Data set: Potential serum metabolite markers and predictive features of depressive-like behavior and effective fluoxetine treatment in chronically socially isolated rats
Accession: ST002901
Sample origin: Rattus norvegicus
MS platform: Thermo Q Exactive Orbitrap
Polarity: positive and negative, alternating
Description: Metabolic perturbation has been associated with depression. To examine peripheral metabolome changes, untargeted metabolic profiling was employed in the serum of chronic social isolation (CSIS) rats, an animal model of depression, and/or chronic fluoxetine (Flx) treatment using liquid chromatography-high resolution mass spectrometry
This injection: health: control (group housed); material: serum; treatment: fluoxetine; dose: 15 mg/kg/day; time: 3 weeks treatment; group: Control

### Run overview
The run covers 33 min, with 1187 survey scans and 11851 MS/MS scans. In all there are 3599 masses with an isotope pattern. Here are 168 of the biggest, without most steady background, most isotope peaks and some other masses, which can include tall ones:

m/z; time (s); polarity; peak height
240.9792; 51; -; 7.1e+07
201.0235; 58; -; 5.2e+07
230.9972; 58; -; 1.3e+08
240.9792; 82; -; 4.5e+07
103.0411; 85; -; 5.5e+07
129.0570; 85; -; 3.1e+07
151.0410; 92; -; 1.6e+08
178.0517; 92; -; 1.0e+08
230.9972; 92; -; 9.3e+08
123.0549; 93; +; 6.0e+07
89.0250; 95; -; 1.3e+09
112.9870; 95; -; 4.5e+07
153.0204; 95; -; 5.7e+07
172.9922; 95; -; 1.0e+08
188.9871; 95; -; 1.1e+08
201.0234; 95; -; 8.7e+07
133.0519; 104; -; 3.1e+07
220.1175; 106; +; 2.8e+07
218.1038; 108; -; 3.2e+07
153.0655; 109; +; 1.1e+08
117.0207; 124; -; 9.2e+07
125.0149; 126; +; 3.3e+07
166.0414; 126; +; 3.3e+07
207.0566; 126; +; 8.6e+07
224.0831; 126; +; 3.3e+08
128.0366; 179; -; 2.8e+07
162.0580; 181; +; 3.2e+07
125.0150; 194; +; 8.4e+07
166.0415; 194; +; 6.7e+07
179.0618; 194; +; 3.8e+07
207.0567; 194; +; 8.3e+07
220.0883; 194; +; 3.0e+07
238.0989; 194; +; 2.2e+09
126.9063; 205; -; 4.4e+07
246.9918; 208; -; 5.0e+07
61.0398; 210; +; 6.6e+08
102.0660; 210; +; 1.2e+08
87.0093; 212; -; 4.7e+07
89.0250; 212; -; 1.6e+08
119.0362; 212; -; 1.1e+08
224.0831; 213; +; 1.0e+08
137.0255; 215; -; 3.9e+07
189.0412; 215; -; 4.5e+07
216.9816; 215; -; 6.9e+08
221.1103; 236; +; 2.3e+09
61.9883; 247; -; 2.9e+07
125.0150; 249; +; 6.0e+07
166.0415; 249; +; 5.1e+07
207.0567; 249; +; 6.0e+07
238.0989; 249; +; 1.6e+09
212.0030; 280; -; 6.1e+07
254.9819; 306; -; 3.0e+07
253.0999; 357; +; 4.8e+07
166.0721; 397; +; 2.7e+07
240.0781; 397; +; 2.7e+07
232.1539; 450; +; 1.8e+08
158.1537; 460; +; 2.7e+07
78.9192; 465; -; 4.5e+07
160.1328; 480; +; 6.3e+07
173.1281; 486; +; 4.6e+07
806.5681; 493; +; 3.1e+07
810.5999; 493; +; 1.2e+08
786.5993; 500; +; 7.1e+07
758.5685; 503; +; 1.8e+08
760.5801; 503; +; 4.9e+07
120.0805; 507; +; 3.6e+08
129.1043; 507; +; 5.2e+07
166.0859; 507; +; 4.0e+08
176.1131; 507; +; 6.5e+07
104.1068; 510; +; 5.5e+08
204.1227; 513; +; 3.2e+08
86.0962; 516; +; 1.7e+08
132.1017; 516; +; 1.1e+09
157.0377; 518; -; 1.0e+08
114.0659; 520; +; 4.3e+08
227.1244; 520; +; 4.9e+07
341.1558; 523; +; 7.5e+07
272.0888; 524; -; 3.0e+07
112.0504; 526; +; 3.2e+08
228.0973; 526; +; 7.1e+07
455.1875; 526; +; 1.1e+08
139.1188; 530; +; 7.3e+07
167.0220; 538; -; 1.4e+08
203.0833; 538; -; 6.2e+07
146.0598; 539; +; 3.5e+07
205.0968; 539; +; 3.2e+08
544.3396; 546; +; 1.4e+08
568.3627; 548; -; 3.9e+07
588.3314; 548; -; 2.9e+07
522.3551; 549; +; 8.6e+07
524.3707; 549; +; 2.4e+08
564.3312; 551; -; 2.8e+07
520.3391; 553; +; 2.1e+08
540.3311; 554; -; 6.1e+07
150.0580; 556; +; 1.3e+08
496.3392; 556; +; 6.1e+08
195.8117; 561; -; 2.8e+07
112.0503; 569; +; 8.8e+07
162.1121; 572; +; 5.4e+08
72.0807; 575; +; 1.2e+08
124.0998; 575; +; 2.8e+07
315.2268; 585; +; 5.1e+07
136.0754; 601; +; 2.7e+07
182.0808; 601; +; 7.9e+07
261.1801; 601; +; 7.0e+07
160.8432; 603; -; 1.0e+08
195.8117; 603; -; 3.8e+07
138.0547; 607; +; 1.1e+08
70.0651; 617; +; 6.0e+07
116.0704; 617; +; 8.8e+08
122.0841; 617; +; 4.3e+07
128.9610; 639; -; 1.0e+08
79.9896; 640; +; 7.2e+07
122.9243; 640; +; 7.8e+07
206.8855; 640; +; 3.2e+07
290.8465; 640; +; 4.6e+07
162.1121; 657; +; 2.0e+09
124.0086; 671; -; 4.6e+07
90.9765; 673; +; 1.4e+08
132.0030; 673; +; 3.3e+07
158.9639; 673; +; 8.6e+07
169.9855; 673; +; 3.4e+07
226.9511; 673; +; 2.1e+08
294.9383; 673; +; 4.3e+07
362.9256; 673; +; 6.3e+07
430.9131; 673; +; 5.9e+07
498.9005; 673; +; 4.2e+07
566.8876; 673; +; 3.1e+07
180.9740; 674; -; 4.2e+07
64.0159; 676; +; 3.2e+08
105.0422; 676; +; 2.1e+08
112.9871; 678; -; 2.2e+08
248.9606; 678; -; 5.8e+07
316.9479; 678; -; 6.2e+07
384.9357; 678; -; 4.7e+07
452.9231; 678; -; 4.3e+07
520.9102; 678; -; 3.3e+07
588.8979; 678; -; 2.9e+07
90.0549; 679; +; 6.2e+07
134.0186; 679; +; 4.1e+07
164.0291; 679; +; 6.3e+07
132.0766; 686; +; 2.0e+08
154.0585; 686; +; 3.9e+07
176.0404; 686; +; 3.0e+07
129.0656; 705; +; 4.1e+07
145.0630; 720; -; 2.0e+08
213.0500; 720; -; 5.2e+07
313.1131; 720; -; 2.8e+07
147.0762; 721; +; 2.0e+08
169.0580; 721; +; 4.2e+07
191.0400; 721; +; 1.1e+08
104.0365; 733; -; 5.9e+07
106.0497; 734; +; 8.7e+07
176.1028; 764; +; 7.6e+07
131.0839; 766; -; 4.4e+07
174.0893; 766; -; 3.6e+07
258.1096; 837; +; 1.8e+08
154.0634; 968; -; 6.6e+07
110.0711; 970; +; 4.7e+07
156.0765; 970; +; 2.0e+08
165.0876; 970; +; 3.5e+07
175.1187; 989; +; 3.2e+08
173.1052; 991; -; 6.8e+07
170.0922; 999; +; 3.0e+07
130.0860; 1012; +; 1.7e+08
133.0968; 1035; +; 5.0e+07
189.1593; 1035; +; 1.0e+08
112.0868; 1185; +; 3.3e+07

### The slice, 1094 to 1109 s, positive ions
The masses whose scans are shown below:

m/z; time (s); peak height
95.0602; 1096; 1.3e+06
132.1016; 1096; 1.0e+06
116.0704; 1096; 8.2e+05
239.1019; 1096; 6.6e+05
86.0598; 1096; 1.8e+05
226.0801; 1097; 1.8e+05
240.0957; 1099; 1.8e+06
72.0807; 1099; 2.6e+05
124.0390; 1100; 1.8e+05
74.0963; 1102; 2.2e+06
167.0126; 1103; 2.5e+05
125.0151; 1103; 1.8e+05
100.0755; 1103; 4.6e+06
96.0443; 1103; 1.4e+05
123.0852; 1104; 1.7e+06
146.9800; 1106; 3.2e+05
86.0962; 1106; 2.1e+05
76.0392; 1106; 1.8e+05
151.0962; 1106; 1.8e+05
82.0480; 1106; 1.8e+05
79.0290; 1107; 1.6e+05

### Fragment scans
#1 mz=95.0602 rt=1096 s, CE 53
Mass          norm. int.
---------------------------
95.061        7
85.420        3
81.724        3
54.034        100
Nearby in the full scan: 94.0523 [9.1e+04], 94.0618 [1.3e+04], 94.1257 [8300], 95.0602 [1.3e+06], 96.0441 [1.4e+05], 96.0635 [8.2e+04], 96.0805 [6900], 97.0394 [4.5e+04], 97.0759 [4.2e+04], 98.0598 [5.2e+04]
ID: Composition C5H7N2+; not identified further. A better scan would help confirm this.
Peak formulas, by exact mass:
  54.034 C3H4N+ (C2H3N lost)
  95.061 precursor

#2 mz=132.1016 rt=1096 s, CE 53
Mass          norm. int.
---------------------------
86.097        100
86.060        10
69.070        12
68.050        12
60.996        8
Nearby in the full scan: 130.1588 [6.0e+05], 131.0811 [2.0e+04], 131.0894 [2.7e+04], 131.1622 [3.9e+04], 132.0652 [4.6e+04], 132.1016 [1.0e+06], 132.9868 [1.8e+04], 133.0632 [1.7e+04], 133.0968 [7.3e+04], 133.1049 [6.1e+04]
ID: Ion C6H14NO2+, likely [M+H]+ of C6H13NO2; structure open. Class: Carboxylic acids and derivatives.
Candidates for C6H13NO2 [M+H]+, with the chance of each:
  Leucine, CC(C)CC(N)C(=O)O, p=0.27
  other, p=0.73
Peak formulas, by exact mass:
  68.050 C4H6N+
  69.070 C5H9+ (CH5NO2 lost)
  86.060 C4H8NO+ (C2H6O lost)
  86.097 C5H12N+ (CH2O2 lost)

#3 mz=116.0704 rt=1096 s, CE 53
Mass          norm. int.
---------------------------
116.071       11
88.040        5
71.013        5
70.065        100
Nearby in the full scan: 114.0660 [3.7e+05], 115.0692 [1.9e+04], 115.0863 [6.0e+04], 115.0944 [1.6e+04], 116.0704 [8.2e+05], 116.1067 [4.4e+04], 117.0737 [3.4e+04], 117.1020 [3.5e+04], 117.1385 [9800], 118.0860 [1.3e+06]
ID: Ion C5H10NO2+, likely [M+H]+ of C5H9NO2; structure open. Class: Carboxylic acids and derivatives.
Candidates for C5H9NO2 [M+H]+, with the chance of each:
  Proline, O=C(O)C1CCCN1, p=0.34
  other, p=0.66
Peak formulas, by exact mass:
  70.065 C4H8N+ (CH2O2 lost)
  71.013 C3H3O2+ (C2H7N lost)
  88.040 C3H6NO2+ (C2H4 lost)
  116.071 precursor

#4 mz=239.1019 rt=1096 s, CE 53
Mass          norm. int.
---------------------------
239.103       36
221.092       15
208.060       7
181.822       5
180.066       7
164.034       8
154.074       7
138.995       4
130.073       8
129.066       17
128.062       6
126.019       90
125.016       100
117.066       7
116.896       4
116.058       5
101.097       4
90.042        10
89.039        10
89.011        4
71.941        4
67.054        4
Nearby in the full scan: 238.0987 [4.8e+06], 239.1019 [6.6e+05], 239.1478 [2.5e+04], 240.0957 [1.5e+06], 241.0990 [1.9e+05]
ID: Composition C13H17ClNO+; not identified further. What was isolated is the M+1 isotope of that ion.

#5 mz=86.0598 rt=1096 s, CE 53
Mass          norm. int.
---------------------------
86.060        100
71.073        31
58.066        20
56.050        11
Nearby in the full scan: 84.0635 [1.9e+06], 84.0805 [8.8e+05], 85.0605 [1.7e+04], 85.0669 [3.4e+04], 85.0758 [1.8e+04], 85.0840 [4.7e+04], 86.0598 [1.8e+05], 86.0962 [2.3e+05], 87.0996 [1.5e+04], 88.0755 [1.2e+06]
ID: Ion C4H8NO+, likely [M+H]+ of C4H7NO; structure open. The spectrum may be mixed.
Candidates for C4H7NO [M+H]+, with the chance of each:
  2-Pyrrolidinone, OC1=NCCC1, p=0.07
  1-(aziridin-1-yl)ethanone, CC(=O)N1CC1, p=0.04
  other, p=0.89
Peak formulas, by exact mass:
  56.050 C3H6N+ (CH2O lost)
  58.066 C3H8N+ (CO lost)
  86.060 precursor

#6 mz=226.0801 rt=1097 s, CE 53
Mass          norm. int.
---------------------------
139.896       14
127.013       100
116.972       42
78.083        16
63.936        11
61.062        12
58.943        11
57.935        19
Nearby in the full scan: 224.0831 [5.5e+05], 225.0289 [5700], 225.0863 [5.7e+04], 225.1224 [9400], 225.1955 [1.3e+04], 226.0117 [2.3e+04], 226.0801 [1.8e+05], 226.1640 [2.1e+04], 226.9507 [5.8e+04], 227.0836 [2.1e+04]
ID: Composition C12H15ClNO+; not identified further. What was isolated is the M+2 isotope of that ion.

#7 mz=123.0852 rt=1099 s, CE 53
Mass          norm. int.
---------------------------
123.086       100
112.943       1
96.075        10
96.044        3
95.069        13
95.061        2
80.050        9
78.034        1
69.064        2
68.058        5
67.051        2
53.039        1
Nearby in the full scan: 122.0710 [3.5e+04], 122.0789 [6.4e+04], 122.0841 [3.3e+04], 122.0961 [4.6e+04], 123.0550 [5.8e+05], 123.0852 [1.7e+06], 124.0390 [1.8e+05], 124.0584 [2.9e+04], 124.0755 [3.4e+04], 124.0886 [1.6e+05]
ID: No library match. No formula scored well. Neutral losses: HCN to 96.075.

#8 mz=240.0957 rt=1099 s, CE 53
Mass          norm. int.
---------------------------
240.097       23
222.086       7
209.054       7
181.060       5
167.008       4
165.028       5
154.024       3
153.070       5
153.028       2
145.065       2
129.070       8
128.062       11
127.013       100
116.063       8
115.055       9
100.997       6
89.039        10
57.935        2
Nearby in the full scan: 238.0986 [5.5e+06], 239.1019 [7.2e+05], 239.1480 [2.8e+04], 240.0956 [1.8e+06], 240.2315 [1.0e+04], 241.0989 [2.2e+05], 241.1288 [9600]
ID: Composition C13H17ClNO+; not identified further. What was isolated is the M+2 isotope of that ion.

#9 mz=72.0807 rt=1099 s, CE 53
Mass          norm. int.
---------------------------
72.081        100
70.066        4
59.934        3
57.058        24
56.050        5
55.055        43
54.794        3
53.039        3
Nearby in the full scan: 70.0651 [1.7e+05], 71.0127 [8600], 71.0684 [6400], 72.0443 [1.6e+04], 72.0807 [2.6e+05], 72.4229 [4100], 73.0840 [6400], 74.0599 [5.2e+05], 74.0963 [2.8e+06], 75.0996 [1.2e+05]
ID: Ion C4H10N+, likely [M+H]+ of C4H9N; structure open.
Candidates, with the chance of each:
  Pyrrolidine, C1CCNC1 as [M+H]+, p=0.12
  1-amino-2-methylpropan-2-ol, CC(C)(O)CN as [M+H-H2O]+, p=0.05
  other, p=0.83
Peak formulas, by exact mass:
  55.055 C4H7+ (NH3 lost)
  56.050 C3H6N+ (CH4 lost)
  72.081 precursor

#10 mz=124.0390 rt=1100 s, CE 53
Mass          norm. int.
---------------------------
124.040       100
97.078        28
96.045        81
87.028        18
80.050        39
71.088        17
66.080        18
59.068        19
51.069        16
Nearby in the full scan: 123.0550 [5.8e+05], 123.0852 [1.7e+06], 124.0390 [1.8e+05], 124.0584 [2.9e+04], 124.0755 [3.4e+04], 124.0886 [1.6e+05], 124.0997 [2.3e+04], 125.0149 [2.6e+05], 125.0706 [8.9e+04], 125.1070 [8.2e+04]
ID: Tentatively nicotinic acid, O=C(O)c1cccnc1 (C6H5NO2, [M+H]+). Class: Pyridines and derivatives. The spectrum may be mixed.
Candidates for C6H5NO2 [M+H]+, with the chance of each:
  nicotinic acid, O=C(O)c1cccnc1, p=0.56
  Isonicotinic acid, O=C(O)c1ccncc1, p=0.18
  2-Hydroxy-4-imino-2,5-cyclohexadienone, NC1=CC(=O)C(=O)C=C1, p=0.03
  other, p=0.23
Peak formulas, by exact mass:
  80.050 C5H6N+ (CO2 lost)
  96.045 C5H6NO+ (CO lost)
  124.040 precursor

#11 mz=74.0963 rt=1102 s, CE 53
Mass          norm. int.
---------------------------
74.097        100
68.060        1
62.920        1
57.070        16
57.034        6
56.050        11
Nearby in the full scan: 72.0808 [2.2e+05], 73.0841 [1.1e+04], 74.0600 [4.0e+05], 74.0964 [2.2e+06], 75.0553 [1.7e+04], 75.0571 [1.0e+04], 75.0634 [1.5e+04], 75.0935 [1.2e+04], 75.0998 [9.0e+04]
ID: Composition C4H12N+; not identified further.

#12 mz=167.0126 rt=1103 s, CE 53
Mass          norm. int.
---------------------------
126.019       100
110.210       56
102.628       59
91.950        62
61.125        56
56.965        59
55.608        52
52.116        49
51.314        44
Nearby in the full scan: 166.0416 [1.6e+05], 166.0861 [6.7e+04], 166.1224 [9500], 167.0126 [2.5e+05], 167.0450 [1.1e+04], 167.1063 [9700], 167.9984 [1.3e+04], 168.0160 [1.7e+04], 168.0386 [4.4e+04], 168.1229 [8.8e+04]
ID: Reads as inorganic or metal-containing ion. A better scan would help confirm this.

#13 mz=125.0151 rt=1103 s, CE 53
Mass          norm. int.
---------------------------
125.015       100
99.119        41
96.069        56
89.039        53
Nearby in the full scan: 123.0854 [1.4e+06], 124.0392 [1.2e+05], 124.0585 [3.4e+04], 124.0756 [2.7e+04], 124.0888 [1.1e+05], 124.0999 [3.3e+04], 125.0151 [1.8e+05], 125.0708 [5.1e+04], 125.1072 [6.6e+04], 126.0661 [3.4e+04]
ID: Ion formula probably C7H6Cl+. A better scan would help confirm this.

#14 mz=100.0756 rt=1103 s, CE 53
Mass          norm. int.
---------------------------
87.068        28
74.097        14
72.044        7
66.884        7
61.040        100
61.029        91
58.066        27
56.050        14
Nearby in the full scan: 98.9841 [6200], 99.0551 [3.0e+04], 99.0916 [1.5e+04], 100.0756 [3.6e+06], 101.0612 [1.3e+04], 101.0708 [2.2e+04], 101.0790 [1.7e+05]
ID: Composition C5H10NO+; not identified further. Some main peaks are unassigned, so the spectrum may be mixed.

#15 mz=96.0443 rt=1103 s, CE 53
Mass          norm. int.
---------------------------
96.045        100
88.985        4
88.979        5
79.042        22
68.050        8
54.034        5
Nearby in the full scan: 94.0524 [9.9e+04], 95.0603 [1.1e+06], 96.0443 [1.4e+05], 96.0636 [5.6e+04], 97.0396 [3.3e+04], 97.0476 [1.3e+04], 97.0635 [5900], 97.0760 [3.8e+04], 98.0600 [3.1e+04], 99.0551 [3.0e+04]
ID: Ion C5H6NO+, likely [M+H]+ of C5H5NO; structure open.
Candidates for C5H5NO [M+H]+, with the chance of each:
  Pyridine-N-oxide, [O-][n+]1ccccc1, p=0.24
  1-azabicyclo[3.1.0]hex-3-en-2-one, O=C1C=CC2CN12, p=0.11
  2-azabicyclo[2.2.0]hex-5-en-3-one, O=C1NC2C=CC12, p=0.04
  other, p=0.61
Peak formulas, by exact mass:
  54.034 C3H4N+ (C2H2O lost)
  68.050 C4H6N+ (CO lost)
  79.042 C5H5N+•
  96.045 precursor

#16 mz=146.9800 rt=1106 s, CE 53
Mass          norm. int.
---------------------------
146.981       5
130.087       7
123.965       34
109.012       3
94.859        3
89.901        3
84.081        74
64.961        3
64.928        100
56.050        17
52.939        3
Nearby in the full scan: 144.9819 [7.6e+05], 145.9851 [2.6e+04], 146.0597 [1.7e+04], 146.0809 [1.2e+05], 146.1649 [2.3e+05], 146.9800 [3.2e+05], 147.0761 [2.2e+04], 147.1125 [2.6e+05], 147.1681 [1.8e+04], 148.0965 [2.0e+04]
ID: Reads as inorganic or metal-containing ion.

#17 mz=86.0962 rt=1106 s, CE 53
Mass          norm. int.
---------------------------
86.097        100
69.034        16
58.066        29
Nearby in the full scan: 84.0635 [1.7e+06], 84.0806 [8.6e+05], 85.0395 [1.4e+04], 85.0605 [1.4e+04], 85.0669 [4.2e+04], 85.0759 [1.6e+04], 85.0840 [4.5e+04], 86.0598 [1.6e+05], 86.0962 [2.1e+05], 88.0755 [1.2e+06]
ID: Composition C5H12N+; not identified further. A better scan would help confirm this.
Peak formulas, by exact mass:
  58.066 C3H8N+ (C2H4 lost)
  86.097 precursor

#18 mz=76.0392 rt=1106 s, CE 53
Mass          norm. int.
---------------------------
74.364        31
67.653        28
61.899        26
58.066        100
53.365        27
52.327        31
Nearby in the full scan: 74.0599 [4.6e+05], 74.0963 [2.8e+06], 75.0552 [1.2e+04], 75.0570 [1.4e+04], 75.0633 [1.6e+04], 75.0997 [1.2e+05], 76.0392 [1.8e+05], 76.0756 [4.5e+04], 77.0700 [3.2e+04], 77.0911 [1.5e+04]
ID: Ion formula probably C2H6NO2+. A better scan would help confirm this. Some main peaks are unassigned, so the spectrum may be mixed.

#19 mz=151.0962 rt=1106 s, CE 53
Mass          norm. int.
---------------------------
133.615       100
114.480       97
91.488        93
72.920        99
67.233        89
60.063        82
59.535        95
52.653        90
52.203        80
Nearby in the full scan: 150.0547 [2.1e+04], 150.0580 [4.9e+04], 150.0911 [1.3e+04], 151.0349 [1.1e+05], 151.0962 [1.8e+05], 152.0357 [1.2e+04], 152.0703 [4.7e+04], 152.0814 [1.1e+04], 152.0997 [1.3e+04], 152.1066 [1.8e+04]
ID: Ion formula probably C6H15O4+. A better scan would help confirm this. Some main peaks are unassigned, so the spectrum may be mixed.

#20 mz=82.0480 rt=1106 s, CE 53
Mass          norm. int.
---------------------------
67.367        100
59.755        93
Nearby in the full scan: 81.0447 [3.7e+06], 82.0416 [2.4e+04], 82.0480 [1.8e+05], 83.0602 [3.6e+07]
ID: Composition C4H5N2+; not identified further. What was isolated is the M+1 isotope of that ion.

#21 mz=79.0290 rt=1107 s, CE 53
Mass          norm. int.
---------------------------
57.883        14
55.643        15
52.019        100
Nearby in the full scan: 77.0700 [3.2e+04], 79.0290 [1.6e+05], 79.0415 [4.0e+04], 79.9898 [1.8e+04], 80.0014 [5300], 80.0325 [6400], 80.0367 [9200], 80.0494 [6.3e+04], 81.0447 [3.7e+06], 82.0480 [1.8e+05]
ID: Composition C4H3N2+; not identified further. A better scan would help confirm this.
Peak formulas, by exact mass:
  52.019 C3H2N+ (HCN lost)

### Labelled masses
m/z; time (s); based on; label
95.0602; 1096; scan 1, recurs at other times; probably C5H7N2+ (perhaps background, or a peak's tail)
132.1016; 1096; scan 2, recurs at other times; probably C6H13NO2 [M+H]+ (perhaps background, or a peak's tail)
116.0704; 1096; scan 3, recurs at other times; probably C5H9NO2 [M+H]+ (perhaps background, or a peak's tail)
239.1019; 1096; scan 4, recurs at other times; perhaps an isotope peak of C13H17ClNO+ (perhaps background, or a peak's tail)
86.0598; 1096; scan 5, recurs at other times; probably C4H7NO [M+H]+ (the spectrum may be mixed) (perhaps background, or a peak's tail)
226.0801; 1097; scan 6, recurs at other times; perhaps an isotope peak of C12H15ClNO+ (perhaps background, or a peak's tail)
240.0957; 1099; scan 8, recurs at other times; perhaps an isotope peak of C13H17ClNO+ (perhaps background, or a peak's tail)
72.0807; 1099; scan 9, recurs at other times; probably C4H9N [M+H]+ (perhaps background, or a peak's tail)
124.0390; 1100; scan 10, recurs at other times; tentatively nicotinic acid, C6H5NO2 [M+H]+ (the spectrum may be mixed) (perhaps background, or a peak's tail)
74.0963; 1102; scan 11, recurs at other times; probably C4H12N+ (perhaps background, or a peak's tail)
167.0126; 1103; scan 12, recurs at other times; probably an inorganic or metal-containing ion (perhaps background, or a peak's tail)
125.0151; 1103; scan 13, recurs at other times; tentatively C7H6Cl+ (perhaps background, or a peak's tail)
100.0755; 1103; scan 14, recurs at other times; probably C5H10NO+ (the spectrum may be mixed) (perhaps background, or a peak's tail)
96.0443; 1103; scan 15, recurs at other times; probably C5H5NO [M+H]+ (perhaps background, or a peak's tail)
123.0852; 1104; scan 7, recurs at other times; not assigned (perhaps background, or a peak's tail)
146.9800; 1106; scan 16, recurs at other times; probably an inorganic or metal-containing ion (perhaps background, or a peak's tail)
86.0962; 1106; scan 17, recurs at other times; probably C5H12N+ (perhaps background, or a peak's tail)
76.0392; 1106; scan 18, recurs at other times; tentatively C2H6NO2+ (the spectrum may be mixed) (perhaps background, or a peak's tail)
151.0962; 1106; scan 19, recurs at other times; tentatively C6H15O4+ (the spectrum may be mixed) (perhaps background, or a peak's tail)
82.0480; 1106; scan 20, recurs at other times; perhaps an isotope peak of C4H5N2+ (perhaps background, or a peak's tail)
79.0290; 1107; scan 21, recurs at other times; probably C4H3N2+ (perhaps background, or a peak's tail)